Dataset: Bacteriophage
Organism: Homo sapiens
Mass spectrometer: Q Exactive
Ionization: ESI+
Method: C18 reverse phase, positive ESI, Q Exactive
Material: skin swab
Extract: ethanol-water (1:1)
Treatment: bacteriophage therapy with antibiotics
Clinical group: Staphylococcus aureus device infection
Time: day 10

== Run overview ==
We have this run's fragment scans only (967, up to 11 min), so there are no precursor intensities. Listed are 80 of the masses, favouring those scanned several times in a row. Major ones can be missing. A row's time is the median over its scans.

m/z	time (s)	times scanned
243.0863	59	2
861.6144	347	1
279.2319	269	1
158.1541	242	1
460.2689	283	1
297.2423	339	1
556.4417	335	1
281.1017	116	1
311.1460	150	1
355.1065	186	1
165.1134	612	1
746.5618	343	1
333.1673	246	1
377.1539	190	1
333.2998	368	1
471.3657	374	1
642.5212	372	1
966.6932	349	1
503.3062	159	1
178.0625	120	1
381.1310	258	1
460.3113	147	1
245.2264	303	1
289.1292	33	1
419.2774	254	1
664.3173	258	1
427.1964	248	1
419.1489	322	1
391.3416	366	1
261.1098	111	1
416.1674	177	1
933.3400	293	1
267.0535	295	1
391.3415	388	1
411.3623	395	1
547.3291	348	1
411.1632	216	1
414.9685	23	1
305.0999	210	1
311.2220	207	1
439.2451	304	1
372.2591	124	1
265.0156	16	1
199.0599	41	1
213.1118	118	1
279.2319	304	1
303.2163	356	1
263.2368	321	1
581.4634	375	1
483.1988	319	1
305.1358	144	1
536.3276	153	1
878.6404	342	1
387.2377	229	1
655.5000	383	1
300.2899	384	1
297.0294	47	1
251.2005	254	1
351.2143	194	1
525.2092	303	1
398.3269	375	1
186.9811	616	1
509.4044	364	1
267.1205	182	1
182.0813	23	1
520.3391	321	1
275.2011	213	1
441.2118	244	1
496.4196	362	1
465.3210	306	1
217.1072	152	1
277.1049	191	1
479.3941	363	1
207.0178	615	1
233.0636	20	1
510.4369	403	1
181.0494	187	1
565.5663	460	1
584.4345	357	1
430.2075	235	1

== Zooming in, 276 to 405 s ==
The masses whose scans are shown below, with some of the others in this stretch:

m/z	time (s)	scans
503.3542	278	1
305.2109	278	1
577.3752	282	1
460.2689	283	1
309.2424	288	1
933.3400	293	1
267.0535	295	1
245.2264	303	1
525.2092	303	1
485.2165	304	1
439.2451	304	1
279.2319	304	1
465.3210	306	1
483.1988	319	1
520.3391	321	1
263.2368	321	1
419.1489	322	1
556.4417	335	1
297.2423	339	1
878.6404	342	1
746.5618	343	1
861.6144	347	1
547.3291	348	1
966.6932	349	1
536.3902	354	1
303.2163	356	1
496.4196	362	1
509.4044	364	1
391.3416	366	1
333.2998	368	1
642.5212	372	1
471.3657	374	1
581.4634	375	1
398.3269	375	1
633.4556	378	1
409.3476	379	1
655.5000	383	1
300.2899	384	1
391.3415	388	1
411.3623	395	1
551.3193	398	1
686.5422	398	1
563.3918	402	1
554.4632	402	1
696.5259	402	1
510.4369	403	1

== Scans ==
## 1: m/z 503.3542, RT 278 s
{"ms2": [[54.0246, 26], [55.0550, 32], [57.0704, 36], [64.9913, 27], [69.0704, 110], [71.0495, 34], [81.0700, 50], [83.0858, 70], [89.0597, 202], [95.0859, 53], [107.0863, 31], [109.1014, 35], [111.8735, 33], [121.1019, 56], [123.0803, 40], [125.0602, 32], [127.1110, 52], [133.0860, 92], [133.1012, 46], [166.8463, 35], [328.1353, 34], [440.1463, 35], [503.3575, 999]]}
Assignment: By mass alone: 133.1012 C10H13+, 133.0860 C6H13O3+, 125.0602 C7H9O2+, 123.0803 C8H11O+, 109.1014 C8H13+, 95.0859 C7H11+, 89.0597 C4H9O2+, 83.0858 C6H11+, 81.0700 C6H9+, 71.0495 C4H7O+, 69.0704 C5H9+, 57.0704 C4H9+. Often a marker: 133.0860 (polyethylene glycol unit), 89.0597 (polyethylene glycol unit); isomers are possible.

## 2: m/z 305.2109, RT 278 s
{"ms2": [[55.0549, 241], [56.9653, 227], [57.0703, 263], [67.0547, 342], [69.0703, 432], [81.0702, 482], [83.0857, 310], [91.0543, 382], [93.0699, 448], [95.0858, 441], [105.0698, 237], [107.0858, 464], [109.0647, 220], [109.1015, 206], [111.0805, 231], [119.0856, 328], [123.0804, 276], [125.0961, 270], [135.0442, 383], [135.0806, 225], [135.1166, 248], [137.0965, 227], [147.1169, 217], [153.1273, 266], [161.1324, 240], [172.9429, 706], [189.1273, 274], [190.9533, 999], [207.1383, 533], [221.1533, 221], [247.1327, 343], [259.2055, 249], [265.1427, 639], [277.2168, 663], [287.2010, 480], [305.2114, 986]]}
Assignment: Composition C19H29O3+; not identified further. (p = 0.92).
Peak formulas, by exact mass:
  305.2114 precursor
  287.2010 C19H27O2+
  277.2168 C18H29O2+
  259.2055 C18H27O+
  247.1327 C15H19O3+
  221.1533 C14H21O2+
  207.1383 C13H19O2+
  189.1273 C13H17O+
  161.1324 C12H17+
  153.1273 C10H17O+
  147.1169 C11H15+
  137.0965 C9H13O+
  135.1166 C10H15+
  135.0806 C9H11O+
  135.0442 C8H7O2+
  125.0961 C8H13O+
  123.0804 C8H11O+
  119.0856 C9H11+
  111.0805 C7H11O+
  109.1015 C8H13+
  109.0647 C7H9O+
  107.0858 C8H11+
  105.0698 C8H9+
  95.0858 C7H11+
  93.0699 C7H9+
  91.0543 C7H7+
  83.0857 C6H11+
  81.0702 C6H9+
  69.0703 C5H9+
  67.0547 C5H7+
  57.0703 C4H9+
  55.0549 C4H7+

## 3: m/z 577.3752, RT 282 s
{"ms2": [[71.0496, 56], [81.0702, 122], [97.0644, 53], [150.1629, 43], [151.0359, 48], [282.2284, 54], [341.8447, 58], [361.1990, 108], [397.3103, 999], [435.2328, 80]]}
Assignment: By mass alone: 97.0644 C6H9O+, 81.0702 C6H9+, 71.0496 C4H7O+.

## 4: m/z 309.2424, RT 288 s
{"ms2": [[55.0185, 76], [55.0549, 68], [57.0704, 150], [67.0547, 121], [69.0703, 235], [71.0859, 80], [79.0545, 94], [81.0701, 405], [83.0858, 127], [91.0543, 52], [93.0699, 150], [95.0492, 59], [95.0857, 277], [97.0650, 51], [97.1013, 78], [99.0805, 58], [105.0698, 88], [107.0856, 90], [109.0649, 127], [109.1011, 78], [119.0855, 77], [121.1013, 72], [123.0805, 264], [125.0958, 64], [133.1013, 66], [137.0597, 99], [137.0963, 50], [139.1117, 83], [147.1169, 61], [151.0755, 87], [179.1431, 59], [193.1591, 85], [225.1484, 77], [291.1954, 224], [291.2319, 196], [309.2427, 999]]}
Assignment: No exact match. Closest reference: FA 18:3;O ([M+H]+ 295.2268), shifted by +14.0157 (+CH2). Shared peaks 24, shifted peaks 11. Ion C19H33O3+, neutral C19H32O3. The scaffold is a hypothesis.
Peak formulas, by exact mass:
  309.2427 precursor
  291.2319 C19H31O2+
  193.1591 C13H21O+
  179.1431 C12H19O+
  147.1169 C11H15+
  139.1117 C9H15O+
  137.0963 C9H13O+
  133.1013 C10H13+
  125.0958 C8H13O+
  123.0805 C8H11O+
  121.1013 C9H13+
  119.0855 C9H11+
  109.1011 C8H13+
  109.0649 C7H9O+
  107.0856 C8H11+
  105.0698 C8H9+
  99.0805 C6H11O+
  97.1013 C7H13+
  97.0650 C6H9O+
  95.0857 C7H11+
  95.0492 C6H7O+
  93.0699 C7H9+
  91.0543 C7H7+
  83.0858 C6H11+
  81.0701 C6H9+
  79.0545 C6H7+
  71.0859 C5H11+
  69.0703 C5H9+
  67.0547 C5H7+
  57.0704 C4H9+
  55.0549 C4H7+

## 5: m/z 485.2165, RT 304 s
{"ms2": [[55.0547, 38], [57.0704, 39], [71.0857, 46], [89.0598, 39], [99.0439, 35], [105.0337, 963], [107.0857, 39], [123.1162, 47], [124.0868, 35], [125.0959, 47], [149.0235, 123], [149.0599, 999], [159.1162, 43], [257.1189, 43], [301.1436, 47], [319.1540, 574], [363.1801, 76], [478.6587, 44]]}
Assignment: C27H33O8+; most likely C27H32O8 as [M+H]+. No structure assigned. (p = 0.90).
Chance of each structure for C27H32O8 [M+H]+:
  O=C(CCCCCCCC(=O)OCCOC(=O)c1ccccc1)OCCOC(=O)c1ccccc1 (in silico) 17%
  bis(2-benzoyloxyethyl) 2-propylhexanedioate, CCCC(CCCC(=O)OCCOC(=O)c1ccccc1)C(=O)OCCOC(=O)c1ccccc1 6%
  something else 77%
Peak formulas, by exact mass:
  363.1801 C20H27O6+
  319.1540 C18H23O5+
  301.1436 C18H21O4+
  159.1162 C12H15+
  149.0599 C9H9O2+
  149.0235 C8H5O3+
  125.0959 C8H13O+
  123.1162 C9H15+
  105.0337 C7H5O+
  71.0857 C5H11+

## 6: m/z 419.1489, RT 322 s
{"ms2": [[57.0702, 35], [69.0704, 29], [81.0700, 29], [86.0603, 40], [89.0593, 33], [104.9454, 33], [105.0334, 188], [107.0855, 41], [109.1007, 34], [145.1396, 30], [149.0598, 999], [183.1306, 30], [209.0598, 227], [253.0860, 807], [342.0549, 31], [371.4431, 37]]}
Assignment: Best ion formula, uncertain: C25H23O6+. (p = 0.84). Likely class: Benzene and substituted derivatives.
Peak formulas, by exact mass:
  253.0860 C16H13O3+
  209.0598 C14H9O2+
  149.0598 C9H9O2+
  107.0855 C8H11+
  105.0334 C7H5O+

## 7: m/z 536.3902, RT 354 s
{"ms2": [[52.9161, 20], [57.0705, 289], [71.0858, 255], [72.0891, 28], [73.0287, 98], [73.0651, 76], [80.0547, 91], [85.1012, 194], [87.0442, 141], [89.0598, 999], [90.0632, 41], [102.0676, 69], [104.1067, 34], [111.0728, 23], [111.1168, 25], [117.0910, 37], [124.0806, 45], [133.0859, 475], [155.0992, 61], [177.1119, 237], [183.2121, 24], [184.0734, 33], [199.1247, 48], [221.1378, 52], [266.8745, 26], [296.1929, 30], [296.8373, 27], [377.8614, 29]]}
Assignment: By mass alone: 133.0859 C6H13O3+, 89.0598 C4H9O2+, 87.0442 C4H7O2+, 85.1012 C6H13+, 73.0651 C4H9O+, 73.0287 C3H5O2+, 71.0858 C5H11+. Often a marker: 133.0859 (polyethylene glycol unit), 89.0598 (polyethylene glycol unit); isomers are possible.

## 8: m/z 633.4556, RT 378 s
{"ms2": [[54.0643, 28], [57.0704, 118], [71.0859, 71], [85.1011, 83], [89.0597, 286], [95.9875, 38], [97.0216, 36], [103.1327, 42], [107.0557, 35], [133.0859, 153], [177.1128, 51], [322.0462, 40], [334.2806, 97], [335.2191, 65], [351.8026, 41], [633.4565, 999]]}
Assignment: C32H66NaO10+; most likely C32H66O10 as [M+Na]+. No structure assigned. (p = 0.91). Likely class: Organooxygen compounds. Another ion of the same compound would help confirm this.
Peak formulas, by exact mass:
  633.4565 precursor
  177.1128 C8H17O4+
  133.0859 C6H13O3+
  89.0597 C4H9O2+
  85.1011 C6H13+
  71.0859 C5H11+
  57.0704 C4H9+

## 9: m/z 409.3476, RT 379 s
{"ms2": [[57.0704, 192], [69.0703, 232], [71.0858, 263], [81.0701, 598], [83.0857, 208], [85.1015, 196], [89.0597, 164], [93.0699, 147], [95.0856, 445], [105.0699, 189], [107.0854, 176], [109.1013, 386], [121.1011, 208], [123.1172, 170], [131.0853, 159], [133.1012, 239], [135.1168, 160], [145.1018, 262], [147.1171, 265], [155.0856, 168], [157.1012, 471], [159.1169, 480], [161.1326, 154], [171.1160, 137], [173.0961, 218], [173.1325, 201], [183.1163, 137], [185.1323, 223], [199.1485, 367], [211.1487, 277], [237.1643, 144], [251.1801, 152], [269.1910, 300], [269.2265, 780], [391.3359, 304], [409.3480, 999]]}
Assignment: Best ion formula, uncertain: C29H45O+. Another ion of the same compound would help confirm this. (p = 0.74).
Peak formulas, by exact mass:
  409.3480 precursor
  391.3359 C29H43+
  269.2265 C20H29+
  269.1910 C19H25O+
  251.1801 C19H23+
  237.1643 C18H21+
  211.1487 C16H19+
  199.1485 C15H19+
  185.1323 C14H17+
  183.1163 C14H15+
  173.1325 C13H17+
  173.0961 C12H13O+
  171.1160 C13H15+
  161.1326 C12H17+
  159.1169 C12H15+
  157.1012 C12H13+
  155.0856 C12H11+
  147.1171 C11H15+
  145.1018 C11H13+
  135.1168 C10H15+
  133.1012 C10H13+
  131.0853 C10H11+
  123.1172 C9H15+
  121.1011 C9H13+
  109.1013 C8H13+
  107.0854 C8H11+
  105.0699 C8H9+
  95.0856 C7H11+
  93.0699 C7H9+
  85.1015 C6H13+
  83.0857 C6H11+
  81.0701 C6H9+
  71.0858 C5H11+
  69.0703 C5H9+
  57.0704 C4H9+

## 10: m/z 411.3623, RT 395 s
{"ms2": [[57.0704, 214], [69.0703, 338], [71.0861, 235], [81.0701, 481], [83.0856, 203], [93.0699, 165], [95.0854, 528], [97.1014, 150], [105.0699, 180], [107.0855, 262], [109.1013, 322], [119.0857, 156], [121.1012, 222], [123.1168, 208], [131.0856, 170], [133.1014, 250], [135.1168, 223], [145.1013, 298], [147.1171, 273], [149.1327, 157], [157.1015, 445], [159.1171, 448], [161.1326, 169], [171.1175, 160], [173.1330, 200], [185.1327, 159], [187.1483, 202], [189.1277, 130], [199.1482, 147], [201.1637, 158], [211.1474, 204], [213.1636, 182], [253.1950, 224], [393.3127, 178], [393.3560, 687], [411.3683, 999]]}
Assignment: By mass alone: 173.1330 C13H17+, 171.1175 C13H15+, 161.1326 C12H17+, 159.1171 C12H15+, 157.1015 C12H13+, 149.1327 C11H17+, 147.1171 C11H15+, 145.1013 C11H13+, 135.1168 C10H15+, 133.1014 C10H13+, 131.0856 C10H11+, 123.1168 C9H15+, 121.1012 C9H13+, 119.0857 C9H11+, 109.1013 C8H13+, 107.0855 C8H11+, 105.0699 C8H9+, 97.1014 C7H13+, 95.0854 C7H11+, 93.0699 C7H9+, 83.0856 C6H11+, 81.0701 C6H9+, 71.0861 C5H11+, 69.0703 C5H9+, 57.0704 C4H9+.

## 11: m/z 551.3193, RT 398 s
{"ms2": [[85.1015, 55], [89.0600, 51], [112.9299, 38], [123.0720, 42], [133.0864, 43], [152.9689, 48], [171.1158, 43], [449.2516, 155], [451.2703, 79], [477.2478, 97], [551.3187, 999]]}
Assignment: C28H48NaO9+; most likely C28H48O9 as [M+Na]+. No structure assigned. Another ion of the same compound would help confirm this. (p = 0.81).
Peak formulas, by exact mass:
  551.3187 precursor
  477.2478 C24H38NaO8+
  451.2703 C25H39O7+
  449.2516 C23H38NaO7+
  133.0864 C6H13O3+
  89.0600 C4H9O2+
  85.1015 C6H13+

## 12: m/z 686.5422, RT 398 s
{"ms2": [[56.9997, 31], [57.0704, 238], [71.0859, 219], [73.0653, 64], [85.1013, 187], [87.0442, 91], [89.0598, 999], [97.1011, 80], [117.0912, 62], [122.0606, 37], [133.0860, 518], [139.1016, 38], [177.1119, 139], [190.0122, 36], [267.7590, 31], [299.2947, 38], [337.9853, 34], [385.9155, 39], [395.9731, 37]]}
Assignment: [M+NH4]+ of C35H72O11; a weak lead is CCCCCCCCCCCCCCCOCCOCCOCCOCCOCCOCCOCCOCCOCCOCCO or something close to it. (p = 0.52). Likely class: Organooxygen compounds.
Chance of each structure for C35H72O11 [M+NH4]+:
  CCCCCCCCCCCCCCCOCCOCCOCCOCCOCCOCCOCCOCCOCCOCCO 40%
  something else 60%
Peak formulas, by exact mass:
  177.1119 C8H17O4+
  133.0860 C6H13O3+
  117.0912 C6H13O2+
  97.1011 C7H13+
  89.0598 C4H9O2+
  87.0442 C4H7O2+
  85.1013 C6H13+
  73.0653 C4H9O+
  71.0859 C5H11+
  57.0704 C4H9+

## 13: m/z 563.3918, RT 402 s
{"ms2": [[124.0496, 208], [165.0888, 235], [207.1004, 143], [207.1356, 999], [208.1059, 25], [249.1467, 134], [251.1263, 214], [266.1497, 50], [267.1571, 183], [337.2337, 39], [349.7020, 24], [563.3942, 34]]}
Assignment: Unknown.

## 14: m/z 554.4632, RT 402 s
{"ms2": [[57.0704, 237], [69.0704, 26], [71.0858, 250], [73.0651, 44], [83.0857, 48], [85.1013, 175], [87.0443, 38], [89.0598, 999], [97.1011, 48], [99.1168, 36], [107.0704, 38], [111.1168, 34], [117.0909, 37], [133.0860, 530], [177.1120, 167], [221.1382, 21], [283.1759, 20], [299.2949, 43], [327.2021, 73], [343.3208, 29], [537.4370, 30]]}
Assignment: [M+NH4]+ of C29H60O8; a weak lead is CCCCCCCCCCCCCCCOCCOCCOCCOCCOCCOCCOCCO or something close to it. (p = 0.65). Likely class: Organooxygen compounds.
Peak formulas, by exact mass:
  327.2021 C14H31O8+
  299.2949 C19H39O2+
  97.1011 C7H13+
  85.1013 C6H13+
  83.0857 C6H11+
  73.0651 C4H9O+
  71.0858 C5H11+
  57.0704 C4H9+

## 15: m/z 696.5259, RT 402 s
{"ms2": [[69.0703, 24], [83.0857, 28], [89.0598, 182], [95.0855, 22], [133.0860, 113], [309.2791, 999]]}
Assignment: [M+NH4]+ of C36H70O11; a weak lead is CCCCCCCCC=CCCCCCCCC(=O)OCCOCCOCCOCCOCCOCCOCCOCCOCCO or something close to it. (p = 0.65). Likely class: Fatty Acyls.
Peak formulas, by exact mass:
  309.2791 C20H37O2+
  133.0860 C6H13O3+
  89.0598 C4H9O2+

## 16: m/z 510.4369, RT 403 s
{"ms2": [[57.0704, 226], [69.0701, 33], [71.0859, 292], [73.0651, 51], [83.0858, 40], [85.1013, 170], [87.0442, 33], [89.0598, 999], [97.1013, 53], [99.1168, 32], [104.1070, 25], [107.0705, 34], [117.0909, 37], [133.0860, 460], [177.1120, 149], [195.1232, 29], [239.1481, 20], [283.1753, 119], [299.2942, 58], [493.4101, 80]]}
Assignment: [M+NH4]+ of C27H56O7; a weak lead is CCCCCCCCCCCCCCCOCCOCCOCCOCCOCCOCCO or something close to it. (p = 0.64). Likely class: Organooxygen compounds.
Peak formulas, by exact mass:
  493.4101 C27H57O7+
  283.1753 C12H27O7+
  97.1013 C7H13+
  85.1013 C6H13+
  73.0651 C4H9O+
  71.0859 C5H11+
  57.0704 C4H9+

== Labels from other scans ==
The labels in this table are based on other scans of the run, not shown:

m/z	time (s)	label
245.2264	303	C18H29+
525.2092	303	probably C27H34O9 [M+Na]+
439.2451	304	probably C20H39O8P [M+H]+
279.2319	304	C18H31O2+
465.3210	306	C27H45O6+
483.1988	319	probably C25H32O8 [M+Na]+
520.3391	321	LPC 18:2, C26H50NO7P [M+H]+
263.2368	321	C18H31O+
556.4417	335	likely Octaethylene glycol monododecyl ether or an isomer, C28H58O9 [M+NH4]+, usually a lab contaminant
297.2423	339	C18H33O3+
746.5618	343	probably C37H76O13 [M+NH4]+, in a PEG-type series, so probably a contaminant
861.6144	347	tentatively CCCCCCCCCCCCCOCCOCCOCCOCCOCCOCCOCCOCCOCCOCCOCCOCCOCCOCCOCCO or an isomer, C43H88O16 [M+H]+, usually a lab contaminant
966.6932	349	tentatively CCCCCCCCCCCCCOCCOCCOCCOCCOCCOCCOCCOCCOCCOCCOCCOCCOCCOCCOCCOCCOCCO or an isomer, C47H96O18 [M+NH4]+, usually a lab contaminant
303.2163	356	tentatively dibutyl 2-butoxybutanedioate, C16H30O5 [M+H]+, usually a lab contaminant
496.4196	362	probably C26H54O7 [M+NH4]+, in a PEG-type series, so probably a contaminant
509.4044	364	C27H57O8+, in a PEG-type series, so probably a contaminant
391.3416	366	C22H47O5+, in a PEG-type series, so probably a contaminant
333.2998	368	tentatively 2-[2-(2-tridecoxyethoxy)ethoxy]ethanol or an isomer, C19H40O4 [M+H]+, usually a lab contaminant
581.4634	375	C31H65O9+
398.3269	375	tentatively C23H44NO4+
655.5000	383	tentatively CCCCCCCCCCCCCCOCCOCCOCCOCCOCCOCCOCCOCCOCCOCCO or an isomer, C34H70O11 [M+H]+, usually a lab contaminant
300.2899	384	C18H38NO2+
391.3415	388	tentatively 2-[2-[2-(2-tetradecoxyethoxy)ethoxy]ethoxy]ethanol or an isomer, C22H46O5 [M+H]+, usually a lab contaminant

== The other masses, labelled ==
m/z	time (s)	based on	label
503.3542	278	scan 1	no label
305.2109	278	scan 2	C19H29O3+
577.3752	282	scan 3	no label
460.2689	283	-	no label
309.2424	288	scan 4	probably C19H32O3 [M+H]+
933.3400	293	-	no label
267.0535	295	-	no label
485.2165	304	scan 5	probably C27H32O8 [M+H]+
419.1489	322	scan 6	tentatively C25H23O6+
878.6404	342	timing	probably [M+NH4]+ of the molecule that gives 861.6144 (C43H88O16), usually a lab contaminant
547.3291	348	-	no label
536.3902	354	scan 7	no label
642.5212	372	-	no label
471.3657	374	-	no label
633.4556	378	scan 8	probably C32H66O10 [M+Na]+
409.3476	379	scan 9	tentatively C29H45O+
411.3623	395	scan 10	no label
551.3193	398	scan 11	probably C28H48O9 [M+Na]+
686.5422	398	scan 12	tentatively CCCCCCCCCCCCCCCOCCOCCOCCOCCOCCOCCOCCOCCOCCOCCO or an isomer, C35H72O11 [M+NH4]+, usually a lab contaminant
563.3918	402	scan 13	no label
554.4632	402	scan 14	tentatively CCCCCCCCCCCCCCCOCCOCCOCCOCCOCCOCCOCCO or an isomer, C29H60O8 [M+NH4]+, usually a lab contaminant
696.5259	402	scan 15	tentatively CCCCCCCCC=CCCCCCCCC(=O)OCCOCCOCCOCCOCCOCCOCCOCCOCCO or an isomer, C36H70O11 [M+NH4]+, usually a lab contaminant
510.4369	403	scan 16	tentatively CCCCCCCCCCCCCCCOCCOCCOCCOCCOCCOCCO or an isomer, C27H56O7 [M+NH4]+, usually a lab contaminant

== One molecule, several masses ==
- At 347 s, 2 masses probably come from one molecule, tentatively CCCCCCCCCCCCCOCCOCCOCCOCCOCCOCCOCCOCCOCCOCCOCCOCCOCCOCCOCCO or an isomer (C43H88O16), usually a lab contaminant: 861.6144 [M+H]+ and 878.6404 [M+NH4]+.